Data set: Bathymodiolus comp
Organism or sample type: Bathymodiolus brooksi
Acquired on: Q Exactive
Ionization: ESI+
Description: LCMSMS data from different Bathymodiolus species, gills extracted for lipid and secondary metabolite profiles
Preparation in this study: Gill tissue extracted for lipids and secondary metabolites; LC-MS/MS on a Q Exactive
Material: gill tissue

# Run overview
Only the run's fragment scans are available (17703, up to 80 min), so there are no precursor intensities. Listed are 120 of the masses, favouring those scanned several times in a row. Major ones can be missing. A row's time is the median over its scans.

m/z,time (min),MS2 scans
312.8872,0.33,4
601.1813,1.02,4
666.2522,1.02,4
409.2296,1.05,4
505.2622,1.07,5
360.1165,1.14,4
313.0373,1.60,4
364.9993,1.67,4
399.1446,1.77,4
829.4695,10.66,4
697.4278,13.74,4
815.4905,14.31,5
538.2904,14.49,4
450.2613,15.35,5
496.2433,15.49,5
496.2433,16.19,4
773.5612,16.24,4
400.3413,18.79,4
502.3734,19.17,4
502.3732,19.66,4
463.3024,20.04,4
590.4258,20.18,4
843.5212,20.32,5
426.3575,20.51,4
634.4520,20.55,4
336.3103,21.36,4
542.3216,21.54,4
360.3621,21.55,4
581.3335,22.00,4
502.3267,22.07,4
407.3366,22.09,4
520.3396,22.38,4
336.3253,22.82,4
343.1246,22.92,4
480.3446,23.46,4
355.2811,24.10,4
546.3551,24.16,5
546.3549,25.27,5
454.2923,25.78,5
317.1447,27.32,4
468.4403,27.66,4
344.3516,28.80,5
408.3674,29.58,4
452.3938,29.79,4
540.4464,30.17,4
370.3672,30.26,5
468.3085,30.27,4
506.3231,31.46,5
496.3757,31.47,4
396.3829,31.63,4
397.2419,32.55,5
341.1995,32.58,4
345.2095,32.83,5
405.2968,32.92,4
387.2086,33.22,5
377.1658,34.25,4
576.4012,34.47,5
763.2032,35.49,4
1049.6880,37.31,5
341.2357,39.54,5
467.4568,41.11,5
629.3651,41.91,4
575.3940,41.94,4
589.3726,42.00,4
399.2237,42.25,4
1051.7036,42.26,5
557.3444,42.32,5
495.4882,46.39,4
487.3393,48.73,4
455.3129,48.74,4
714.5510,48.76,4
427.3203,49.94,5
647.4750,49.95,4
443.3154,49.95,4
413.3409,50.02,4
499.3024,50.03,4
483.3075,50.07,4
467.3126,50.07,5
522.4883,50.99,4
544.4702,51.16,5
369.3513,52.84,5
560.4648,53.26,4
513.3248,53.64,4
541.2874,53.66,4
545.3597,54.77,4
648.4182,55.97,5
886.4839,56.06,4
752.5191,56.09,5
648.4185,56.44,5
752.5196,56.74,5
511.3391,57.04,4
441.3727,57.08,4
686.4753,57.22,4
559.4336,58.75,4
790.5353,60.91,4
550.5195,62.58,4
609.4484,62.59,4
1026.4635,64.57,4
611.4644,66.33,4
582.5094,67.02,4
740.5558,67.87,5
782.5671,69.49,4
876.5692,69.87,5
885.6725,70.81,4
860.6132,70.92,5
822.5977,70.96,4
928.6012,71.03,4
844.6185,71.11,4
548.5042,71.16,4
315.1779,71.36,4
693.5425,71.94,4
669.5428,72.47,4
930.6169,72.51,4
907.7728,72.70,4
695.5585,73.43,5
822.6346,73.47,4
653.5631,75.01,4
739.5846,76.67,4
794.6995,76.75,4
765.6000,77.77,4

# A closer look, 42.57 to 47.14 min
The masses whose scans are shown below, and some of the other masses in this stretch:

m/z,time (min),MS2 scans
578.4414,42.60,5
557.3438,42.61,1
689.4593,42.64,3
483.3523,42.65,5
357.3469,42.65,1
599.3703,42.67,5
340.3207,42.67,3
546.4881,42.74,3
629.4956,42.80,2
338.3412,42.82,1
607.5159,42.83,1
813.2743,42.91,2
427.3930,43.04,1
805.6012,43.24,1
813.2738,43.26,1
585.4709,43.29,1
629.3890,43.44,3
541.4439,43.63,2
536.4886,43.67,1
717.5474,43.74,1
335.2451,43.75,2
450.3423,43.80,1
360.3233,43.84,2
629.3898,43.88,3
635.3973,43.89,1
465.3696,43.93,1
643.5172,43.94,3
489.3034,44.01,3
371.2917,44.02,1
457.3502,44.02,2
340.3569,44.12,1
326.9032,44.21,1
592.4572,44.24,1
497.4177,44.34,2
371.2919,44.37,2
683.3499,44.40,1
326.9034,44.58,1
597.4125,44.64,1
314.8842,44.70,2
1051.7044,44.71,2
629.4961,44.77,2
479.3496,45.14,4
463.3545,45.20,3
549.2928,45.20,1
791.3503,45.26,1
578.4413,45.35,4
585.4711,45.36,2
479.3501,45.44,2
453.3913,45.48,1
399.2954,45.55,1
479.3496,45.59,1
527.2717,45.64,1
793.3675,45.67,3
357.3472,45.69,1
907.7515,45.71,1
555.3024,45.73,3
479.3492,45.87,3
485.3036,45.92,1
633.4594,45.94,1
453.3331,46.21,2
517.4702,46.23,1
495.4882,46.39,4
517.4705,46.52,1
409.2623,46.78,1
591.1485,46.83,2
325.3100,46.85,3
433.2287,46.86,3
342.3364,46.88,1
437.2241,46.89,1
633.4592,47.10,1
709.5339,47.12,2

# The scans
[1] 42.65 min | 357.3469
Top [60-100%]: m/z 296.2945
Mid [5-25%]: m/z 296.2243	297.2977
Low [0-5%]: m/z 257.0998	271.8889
Ion formula probably C21H45N2O2+.
Structure candidates for C21H44N2O2 [M+H]+, most likely first: 3-(hexadecanoylamino)-N,N-dimethylpropan-1-amine oxide, CCCCCCCCCCCCCCCC(=O)NCCC[N+](C)(C)[O-] 0.25 | something else 0.75
Peak formulas, by exact mass: 296.2945 = C19H38NO+ (loss of C2H7NO)

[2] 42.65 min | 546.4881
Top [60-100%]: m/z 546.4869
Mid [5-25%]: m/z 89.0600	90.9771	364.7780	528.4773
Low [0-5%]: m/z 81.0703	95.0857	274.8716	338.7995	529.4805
Ion formula probably C35H64NO3+.
Peak formulas, by exact mass: 546.4869 = C35H64NO3+ precursor | 528.4773 = C35H62NO2+ (loss of H2O) | 95.0857 = C7H11+ | 81.0703 = C6H9+

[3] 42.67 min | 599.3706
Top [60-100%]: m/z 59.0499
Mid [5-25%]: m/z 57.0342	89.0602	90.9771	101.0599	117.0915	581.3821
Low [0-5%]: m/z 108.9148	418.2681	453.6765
C34H56KO6+; most likely C34H56O6 as [M+K]+. No structure assigned. This ion alone may not settle the call.
Peak formulas, by exact mass: 117.0915 = C6H13O2+ | 101.0599 = C5H9O2+ | 59.0499 = C3H7O+ | 57.0342 = C3H5O+

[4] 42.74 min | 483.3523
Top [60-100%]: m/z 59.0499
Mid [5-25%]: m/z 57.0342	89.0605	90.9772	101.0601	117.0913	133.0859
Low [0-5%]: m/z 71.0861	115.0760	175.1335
PPG (8), CC(O)COC(C)COC(C)COC(C)COC(C)COC(C)COC(C)COC(C)CO or a close isomer (C24H50O9, [M+H]+).
Structure candidates for C24H50O9 [M+H]+, most likely first: PPG (8), CC(O)COC(C)COC(C)COC(C)COC(C)COC(C)COC(C)COC(C)CO 0.43 | something else 0.57
Peak formulas, by exact mass: 133.0859 = C6H13O3+ | 117.0913 = C6H13O2+ | 101.0601 = C5H9O2+ | 89.0605 = C4H9O2+ | 59.0499 = C3H7O+ | 57.0342 = C3H5O+

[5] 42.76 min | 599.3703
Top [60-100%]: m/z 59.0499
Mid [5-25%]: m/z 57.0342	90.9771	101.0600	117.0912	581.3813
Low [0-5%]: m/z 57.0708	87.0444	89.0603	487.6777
C34H56KO6+; most likely C34H56O6 as [M+K]+. No structure assigned. Class: Steroids and steroid derivatives. This ion alone may not settle the call.
Peak formulas, by exact mass: 117.0912 = C6H13O2+ | 101.0600 = C5H9O2+ | 87.0444 = C4H7O2+ | 59.0499 = C3H7O+ | 57.0708 = C4H9+ | 57.0342 = C3H5O+

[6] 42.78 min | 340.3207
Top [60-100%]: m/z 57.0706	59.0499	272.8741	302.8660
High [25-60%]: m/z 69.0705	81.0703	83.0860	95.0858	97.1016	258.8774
C21H42NO2+; most likely C21H38O2 as [M+NH4]+. No structure assigned.
Peak formulas, by exact mass: 97.1016 = C7H13+ | 95.0858 = C7H11+ | 83.0860 = C6H11+ | 81.0703 = C6H9+ | 69.0705 = C5H9+ | 59.0499 = C3H7O+ | 57.0706 = C4H9+

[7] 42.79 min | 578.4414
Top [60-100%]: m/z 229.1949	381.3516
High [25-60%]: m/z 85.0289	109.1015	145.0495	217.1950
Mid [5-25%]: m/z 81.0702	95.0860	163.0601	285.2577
Composition C34H60NO6+; not identified further. Class: Steroids and steroid derivatives.
Peak formulas, by exact mass: 381.3516 = C28H45+ (loss of C6H15NO6) | 285.2577 = C21H33+ | 229.1949 = C17H25+ | 217.1950 = C16H25+ | 163.0601 = C6H11O5+ | 145.0495 = C6H9O4+ | 109.1015 = C8H13+ | 95.0860 = C7H11+ | 85.0289 = C4H5O2+ | 81.0702 = C6H9+

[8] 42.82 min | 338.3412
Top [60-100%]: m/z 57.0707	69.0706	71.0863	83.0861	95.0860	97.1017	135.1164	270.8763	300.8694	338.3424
Composition C22H44NO+; not identified further.
Peak formulas, by exact mass: 338.3424 = C22H44NO+ precursor | 135.1164 = C10H15+ | 97.1017 = C7H13+ | 95.0860 = C7H11+ | 83.0861 = C6H11+ | 71.0863 = C5H11+ | 69.0706 = C5H9+ | 57.0707 = C4H9+

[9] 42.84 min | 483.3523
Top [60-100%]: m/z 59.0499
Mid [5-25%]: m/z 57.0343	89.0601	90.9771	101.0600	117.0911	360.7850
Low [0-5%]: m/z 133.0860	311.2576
PPG (8), CC(O)COC(C)COC(C)COC(C)COC(C)COC(C)COC(C)COC(C)CO or a close isomer (C24H50O9, [M+H]+). Class: Organooxygen compounds.
Structure candidates for C24H50O9 [M+H]+, most likely first: PPG (8), CC(O)COC(C)COC(C)COC(C)COC(C)COC(C)COC(C)COC(C)CO 0.43 | something else 0.57
Peak formulas, by exact mass: 133.0860 = C6H13O3+ | 117.0911 = C6H13O2+ | 101.0600 = C5H9O2+ | 89.0601 = C4H9O2+ | 59.0499 = C3H7O+ | 57.0343 = C3H5O+

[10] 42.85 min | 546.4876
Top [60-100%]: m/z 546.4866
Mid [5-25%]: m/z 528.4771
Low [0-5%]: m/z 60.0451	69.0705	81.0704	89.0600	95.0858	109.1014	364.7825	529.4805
C35H64NO3+; most likely C35H63NO3 as [M+H]+. No structure assigned.
Peak formulas, by exact mass: 546.4866 = C35H64NO3+ precursor | 528.4771 = C35H62NO2+ (loss of H2O) | 109.1014 = C8H13+ | 95.0858 = C7H11+ | 81.0704 = C6H9+ | 69.0705 = C5H9+ | 60.0451 = C2H6NO+

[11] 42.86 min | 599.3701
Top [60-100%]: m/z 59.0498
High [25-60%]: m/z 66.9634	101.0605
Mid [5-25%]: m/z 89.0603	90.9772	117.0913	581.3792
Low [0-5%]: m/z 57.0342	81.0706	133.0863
C34H56KO6+; most likely C34H56O6 as [M+K]+. No structure assigned. Class: Steroids and steroid derivatives. This ion alone may not settle the call.
Peak formulas, by exact mass: 117.0913 = C6H13O2+ | 101.0605 = C5H9O2+ | 59.0498 = C3H7O+ | 57.0342 = C3H5O+

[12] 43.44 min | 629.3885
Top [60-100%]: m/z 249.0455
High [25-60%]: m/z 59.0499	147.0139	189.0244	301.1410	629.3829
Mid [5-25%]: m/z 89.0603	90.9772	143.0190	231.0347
Small ions: 89.0603 C4H9O2+, 59.0499 C3H7O+. Possible markers: 89.0603 (polyethylene glycol unit).

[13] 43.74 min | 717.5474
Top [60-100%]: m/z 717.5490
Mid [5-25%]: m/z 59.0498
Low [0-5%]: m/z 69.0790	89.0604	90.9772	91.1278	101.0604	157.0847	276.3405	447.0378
Small ions: 101.0604 C5H9O2+, 89.0604 C4H9O2+, 59.0498 C3H7O+. Possible markers: 89.0604 (polyethylene glycol unit).

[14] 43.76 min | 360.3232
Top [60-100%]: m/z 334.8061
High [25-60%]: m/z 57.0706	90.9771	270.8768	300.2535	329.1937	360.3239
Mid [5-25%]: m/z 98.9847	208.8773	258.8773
Composition C22H43NNaO+; not identified further. This ion alone may not settle the call.

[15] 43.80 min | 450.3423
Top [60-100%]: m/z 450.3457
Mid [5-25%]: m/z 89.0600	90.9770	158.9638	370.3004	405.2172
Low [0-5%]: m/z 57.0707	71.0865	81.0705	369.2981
Small ions: 89.0600 C4H9O2+, 81.0705 C6H9+. Possible markers: 89.0600 (polyethylene glycol unit).

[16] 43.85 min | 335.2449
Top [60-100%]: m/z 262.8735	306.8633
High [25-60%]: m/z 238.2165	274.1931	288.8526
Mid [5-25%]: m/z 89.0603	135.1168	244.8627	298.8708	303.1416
Small ions: 135.1168 C10H15+, 89.0603 C4H9O2+.

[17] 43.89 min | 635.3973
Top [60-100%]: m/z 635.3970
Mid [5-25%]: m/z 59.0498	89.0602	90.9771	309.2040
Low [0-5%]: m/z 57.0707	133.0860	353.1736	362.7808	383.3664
Small ions: 133.0860 C6H13O3+, 89.0602 C4H9O2+, 59.0498 C3H7O+. Possible markers: 133.0860 (polyethylene glycol unit), 89.0602 (polyethylene glycol unit).

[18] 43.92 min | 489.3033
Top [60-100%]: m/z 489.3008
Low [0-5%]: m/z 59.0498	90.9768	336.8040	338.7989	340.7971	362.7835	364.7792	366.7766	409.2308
Small ions: 59.0498 C3H7O+.

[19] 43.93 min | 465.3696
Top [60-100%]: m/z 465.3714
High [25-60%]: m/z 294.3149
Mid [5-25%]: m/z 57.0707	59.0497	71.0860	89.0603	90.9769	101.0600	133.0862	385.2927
Small ions: 133.0862 C6H13O3+, 101.0600 C5H9O2+, 89.0603 C4H9O2+, 71.0860 C5H11+, 59.0497 C3H7O+. Possible markers: 133.0862 (polyethylene glycol unit), 89.0603 (polyethylene glycol unit).

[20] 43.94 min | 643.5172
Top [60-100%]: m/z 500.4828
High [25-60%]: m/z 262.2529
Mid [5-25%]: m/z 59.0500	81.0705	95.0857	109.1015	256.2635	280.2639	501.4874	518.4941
[M+H]+ of C36H71N2O5P; a weak lead is CCCCCCCCCC=CCCC=CC(O)C(COP(=O)(O)CCN)NC(=O)CCCCCCCCCCCCCCC or something close to it.
Structure candidates for C36H71N2O5P [M+H]+, most likely first: CCCCCCCCCC=CCCC=CC(O)C(COP(=O)(O)CCN)NC(=O)CCCCCCCCCCCCCCC 0.38 | something else 0.62
Peak formulas, by exact mass: 518.4941 = C34H64NO2+ (loss of C2H8NO3P) | 500.4828 = C34H62NO+ | 280.2639 = C18H34NO+ | 262.2529 = C18H32N+ | 256.2635 = C16H34NO+ | 109.1015 = C8H13+ | 95.0857 = C7H11+ | 81.0705 = C6H9+ | 59.0500 = C3H7O+

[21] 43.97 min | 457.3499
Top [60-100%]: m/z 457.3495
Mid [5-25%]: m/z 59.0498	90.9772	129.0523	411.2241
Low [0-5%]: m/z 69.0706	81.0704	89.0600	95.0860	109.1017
Small ions: 109.1017 C8H13+, 95.0860 C7H11+, 89.0600 C4H9O2+, 81.0704 C6H9+, 69.0706 C5H9+, 59.0498 C3H7O+. Possible markers: 89.0600 (polyethylene glycol unit).

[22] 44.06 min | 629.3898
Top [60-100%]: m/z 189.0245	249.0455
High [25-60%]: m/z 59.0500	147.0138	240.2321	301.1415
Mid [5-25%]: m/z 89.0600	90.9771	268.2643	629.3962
Small ions: 89.0600 C4H9O2+. Possible markers: 89.0600 (polyethylene glycol unit).

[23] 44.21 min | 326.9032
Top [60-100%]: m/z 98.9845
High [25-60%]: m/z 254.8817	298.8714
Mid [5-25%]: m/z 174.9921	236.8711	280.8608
Reads as inorganic or metal-containing ion.

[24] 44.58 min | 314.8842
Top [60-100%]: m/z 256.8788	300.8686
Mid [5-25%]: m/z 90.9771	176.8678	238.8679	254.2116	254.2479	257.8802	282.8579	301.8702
Reads as inorganic or metal-containing ion.

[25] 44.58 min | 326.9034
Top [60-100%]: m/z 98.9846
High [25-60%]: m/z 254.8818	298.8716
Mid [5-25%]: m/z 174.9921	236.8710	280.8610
Reads as inorganic or metal-containing ion.

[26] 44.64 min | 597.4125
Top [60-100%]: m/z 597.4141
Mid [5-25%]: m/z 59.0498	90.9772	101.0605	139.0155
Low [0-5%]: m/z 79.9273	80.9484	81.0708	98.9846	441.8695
Small ions: 101.0605 C5H9O2+, 59.0498 C3H7O+.

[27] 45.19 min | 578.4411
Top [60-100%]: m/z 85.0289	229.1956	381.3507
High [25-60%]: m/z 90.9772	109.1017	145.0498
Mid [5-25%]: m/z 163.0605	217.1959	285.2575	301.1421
C34H60NO6+; most likely C34H56O6 as [M+NH4]+. No structure assigned. Class: Steroids and steroid derivatives.
Peak formulas, by exact mass: 285.2575 = C21H33+ | 229.1956 = C17H25+ | 217.1959 = C16H25+ | 163.0605 = C6H11O5+ | 145.0498 = C6H9O4+ | 109.1017 = C8H13+ | 85.0289 = C4H5O2+

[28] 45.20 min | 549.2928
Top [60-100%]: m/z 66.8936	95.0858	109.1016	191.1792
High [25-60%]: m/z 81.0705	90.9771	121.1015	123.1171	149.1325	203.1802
Small ions: 149.1325 C11H17+, 123.1171 C9H15+, 121.1015 C9H13+, 109.1016 C8H13+, 95.0858 C7H11+, 81.0705 C6H9+.

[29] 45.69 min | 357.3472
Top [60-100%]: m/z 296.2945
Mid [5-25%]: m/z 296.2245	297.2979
Ion formula probably C21H45N2O2+.
Structure candidates for C21H44N2O2 [M+H]+, most likely first: 3-(hexadecanoylamino)-N,N-dimethylpropan-1-amine oxide, CCCCCCCCCCCCCCCC(=O)NCCC[N+](C)(C)[O-] 0.25 | something else 0.75
Peak formulas, by exact mass: 296.2945 = C19H38NO+ (loss of C2H7NO)

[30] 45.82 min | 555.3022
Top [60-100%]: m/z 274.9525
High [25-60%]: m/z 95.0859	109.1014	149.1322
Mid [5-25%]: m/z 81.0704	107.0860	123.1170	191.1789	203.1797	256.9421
Small ions: 123.1170 C9H15+, 109.1014 C8H13+, 107.0860 C8H11+, 95.0859 C7H11+, 81.0704 C6H9+.

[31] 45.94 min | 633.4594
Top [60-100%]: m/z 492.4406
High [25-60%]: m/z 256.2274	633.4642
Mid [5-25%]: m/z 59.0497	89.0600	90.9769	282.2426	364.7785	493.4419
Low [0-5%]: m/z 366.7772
Neutral losses: C2H8NO4P to 492.4406. Small ions: 89.0600 C4H9O2+, 59.0497 C3H7O+.

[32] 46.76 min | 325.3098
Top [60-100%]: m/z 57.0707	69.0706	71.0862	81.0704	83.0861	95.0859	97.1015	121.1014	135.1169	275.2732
[M+H-H2O]+ of C21H42O3; a weak lead is methyl 7-hydroxyicosanoate, CCCCCCCCCCCCCC(O)CCCCCC(=O)OC or something close to it. Class: Fatty Acyls.
Peak formulas, by exact mass: 275.2732 = C20H35+ | 135.1169 = C10H15+ | 121.1014 = C9H13+ | 97.1015 = C7H13+ | 95.0859 = C7H11+ | 83.0861 = C6H11+ | 81.0704 = C6H9+ | 71.0862 = C5H11+ | 69.0706 = C5H9+ | 57.0707 = C4H9+

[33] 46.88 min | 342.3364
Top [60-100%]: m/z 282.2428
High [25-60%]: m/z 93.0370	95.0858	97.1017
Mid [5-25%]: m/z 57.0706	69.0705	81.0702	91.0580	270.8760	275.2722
Ion formula probably C21H44NO2+. This ion alone may not settle the call.

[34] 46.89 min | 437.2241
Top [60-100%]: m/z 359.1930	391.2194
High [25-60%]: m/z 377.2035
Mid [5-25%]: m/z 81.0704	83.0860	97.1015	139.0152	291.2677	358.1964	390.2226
Neutral losses: CH2O2 to 391.2194, C2H4O2 to 377.2035. Small ions: 97.1015 C7H13+, 83.0860 C6H11+, 81.0704 C6H9+.

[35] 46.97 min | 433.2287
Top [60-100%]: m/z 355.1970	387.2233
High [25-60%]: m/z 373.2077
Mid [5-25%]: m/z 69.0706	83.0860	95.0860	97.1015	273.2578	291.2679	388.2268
Neutral losses: C2H4O2 to 373.2077. Small ions: 97.1015 C7H13+, 95.0860 C7H11+, 83.0860 C6H11+, 69.0706 C5H9+. Tentative formulas, best first: C17H37O12+, score 0.10.

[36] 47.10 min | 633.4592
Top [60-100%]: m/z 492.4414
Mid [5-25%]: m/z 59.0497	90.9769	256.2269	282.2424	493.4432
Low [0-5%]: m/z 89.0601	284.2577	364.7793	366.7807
Neutral losses: C2H8NO4P to 492.4414. Small ions: 59.0497 C3H7O+.

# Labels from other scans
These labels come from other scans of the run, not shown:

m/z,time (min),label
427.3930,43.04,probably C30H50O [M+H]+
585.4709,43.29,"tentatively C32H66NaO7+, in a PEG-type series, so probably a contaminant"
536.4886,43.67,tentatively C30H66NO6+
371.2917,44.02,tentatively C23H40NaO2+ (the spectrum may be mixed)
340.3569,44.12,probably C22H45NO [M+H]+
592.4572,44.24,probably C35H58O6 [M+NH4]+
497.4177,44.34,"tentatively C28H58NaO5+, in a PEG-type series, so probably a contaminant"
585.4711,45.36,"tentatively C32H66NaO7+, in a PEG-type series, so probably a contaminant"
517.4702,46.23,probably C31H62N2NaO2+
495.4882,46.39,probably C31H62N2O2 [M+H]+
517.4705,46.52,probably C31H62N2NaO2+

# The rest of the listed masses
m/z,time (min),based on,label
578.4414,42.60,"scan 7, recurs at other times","C34H60NO6+ (perhaps background, or a peak's tail)"
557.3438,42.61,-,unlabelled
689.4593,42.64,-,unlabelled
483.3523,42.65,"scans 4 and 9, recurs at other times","PPG (8) or an isomer, C24H50O9 [M+H]+, usually a lab contaminant (perhaps background, or a peak's tail)"
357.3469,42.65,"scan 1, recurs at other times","tentatively C21H45N2O2+ (perhaps background, or a peak's tail)"
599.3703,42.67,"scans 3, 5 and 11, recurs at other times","probably C34H56O6 [M+K]+ (perhaps background, or a peak's tail)"
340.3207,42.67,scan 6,probably C21H38O2 [M+NH4]+
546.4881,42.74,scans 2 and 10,probably C35H63NO3 [M+H]+
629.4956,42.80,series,"likely a PEG-type polymer or detergent, one of a series with steps of C2H4O"
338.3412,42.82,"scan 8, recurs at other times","C22H44NO+ (perhaps background, or a peak's tail)"
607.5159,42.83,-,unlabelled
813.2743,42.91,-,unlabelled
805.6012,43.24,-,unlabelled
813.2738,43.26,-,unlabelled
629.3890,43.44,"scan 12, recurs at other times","unlabelled (perhaps background, or a peak's tail)"
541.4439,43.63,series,"likely a PEG-type polymer or detergent, one of a series with steps of C2H4O"
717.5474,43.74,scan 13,unlabelled
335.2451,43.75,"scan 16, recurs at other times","unlabelled (perhaps background, or a peak's tail)"
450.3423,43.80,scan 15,unlabelled
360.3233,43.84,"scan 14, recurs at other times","probably C22H43NNaO+ (perhaps background, or a peak's tail)"
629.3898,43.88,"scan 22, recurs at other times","unlabelled (perhaps background, or a peak's tail)"
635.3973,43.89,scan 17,unlabelled
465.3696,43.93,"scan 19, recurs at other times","unlabelled (perhaps background, or a peak's tail)"
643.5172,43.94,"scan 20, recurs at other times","tentatively CCCCCCCCCC=CCCC=CC(O)C(COP(=O)(O)CCN)NC(=O)CCCCCCCCCCCCCCC or an isomer, C36H71N2O5P [M+H]+ (perhaps background, or a peak's tail)"
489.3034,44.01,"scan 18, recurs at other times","unlabelled (perhaps background, or a peak's tail)"
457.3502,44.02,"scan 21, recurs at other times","unlabelled (perhaps background, or a peak's tail)"
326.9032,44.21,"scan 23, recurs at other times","probably an inorganic or metal-containing ion (perhaps background, or a peak's tail)"
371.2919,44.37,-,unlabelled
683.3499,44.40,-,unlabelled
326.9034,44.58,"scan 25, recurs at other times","probably an inorganic or metal-containing ion (perhaps background, or a peak's tail)"
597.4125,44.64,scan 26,unlabelled
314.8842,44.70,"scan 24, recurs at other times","probably an inorganic or metal-containing ion (perhaps background, or a peak's tail)"
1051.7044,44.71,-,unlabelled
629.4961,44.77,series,"likely a PEG-type polymer or detergent, one of a series with steps of C2H4O"
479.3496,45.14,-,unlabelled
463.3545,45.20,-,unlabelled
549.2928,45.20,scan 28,unlabelled
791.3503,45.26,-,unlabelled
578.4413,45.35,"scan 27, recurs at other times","probably C34H56O6 [M+NH4]+ (perhaps background, or a peak's tail)"
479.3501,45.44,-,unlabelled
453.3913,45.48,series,"likely a PEG-type polymer or detergent, one of a series with steps of C2H4O"
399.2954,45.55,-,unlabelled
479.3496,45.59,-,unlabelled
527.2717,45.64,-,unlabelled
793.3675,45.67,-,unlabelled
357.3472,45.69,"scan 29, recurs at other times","tentatively C21H45N2O2+ (perhaps background, or a peak's tail)"
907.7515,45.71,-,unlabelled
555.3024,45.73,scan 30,unlabelled
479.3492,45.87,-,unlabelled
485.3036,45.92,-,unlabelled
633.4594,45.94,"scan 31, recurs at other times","unlabelled (perhaps background, or a peak's tail)"
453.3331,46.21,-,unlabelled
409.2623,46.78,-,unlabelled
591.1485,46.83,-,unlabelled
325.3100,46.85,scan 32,"tentatively methyl 7-hydroxyicosanoate or an isomer, C21H42O3 [M+H-H2O]+"
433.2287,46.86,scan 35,unlabelled
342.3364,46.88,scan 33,tentatively C21H44NO2+
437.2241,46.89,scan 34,unlabelled
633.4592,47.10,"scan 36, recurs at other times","unlabelled (perhaps background, or a peak's tail)"
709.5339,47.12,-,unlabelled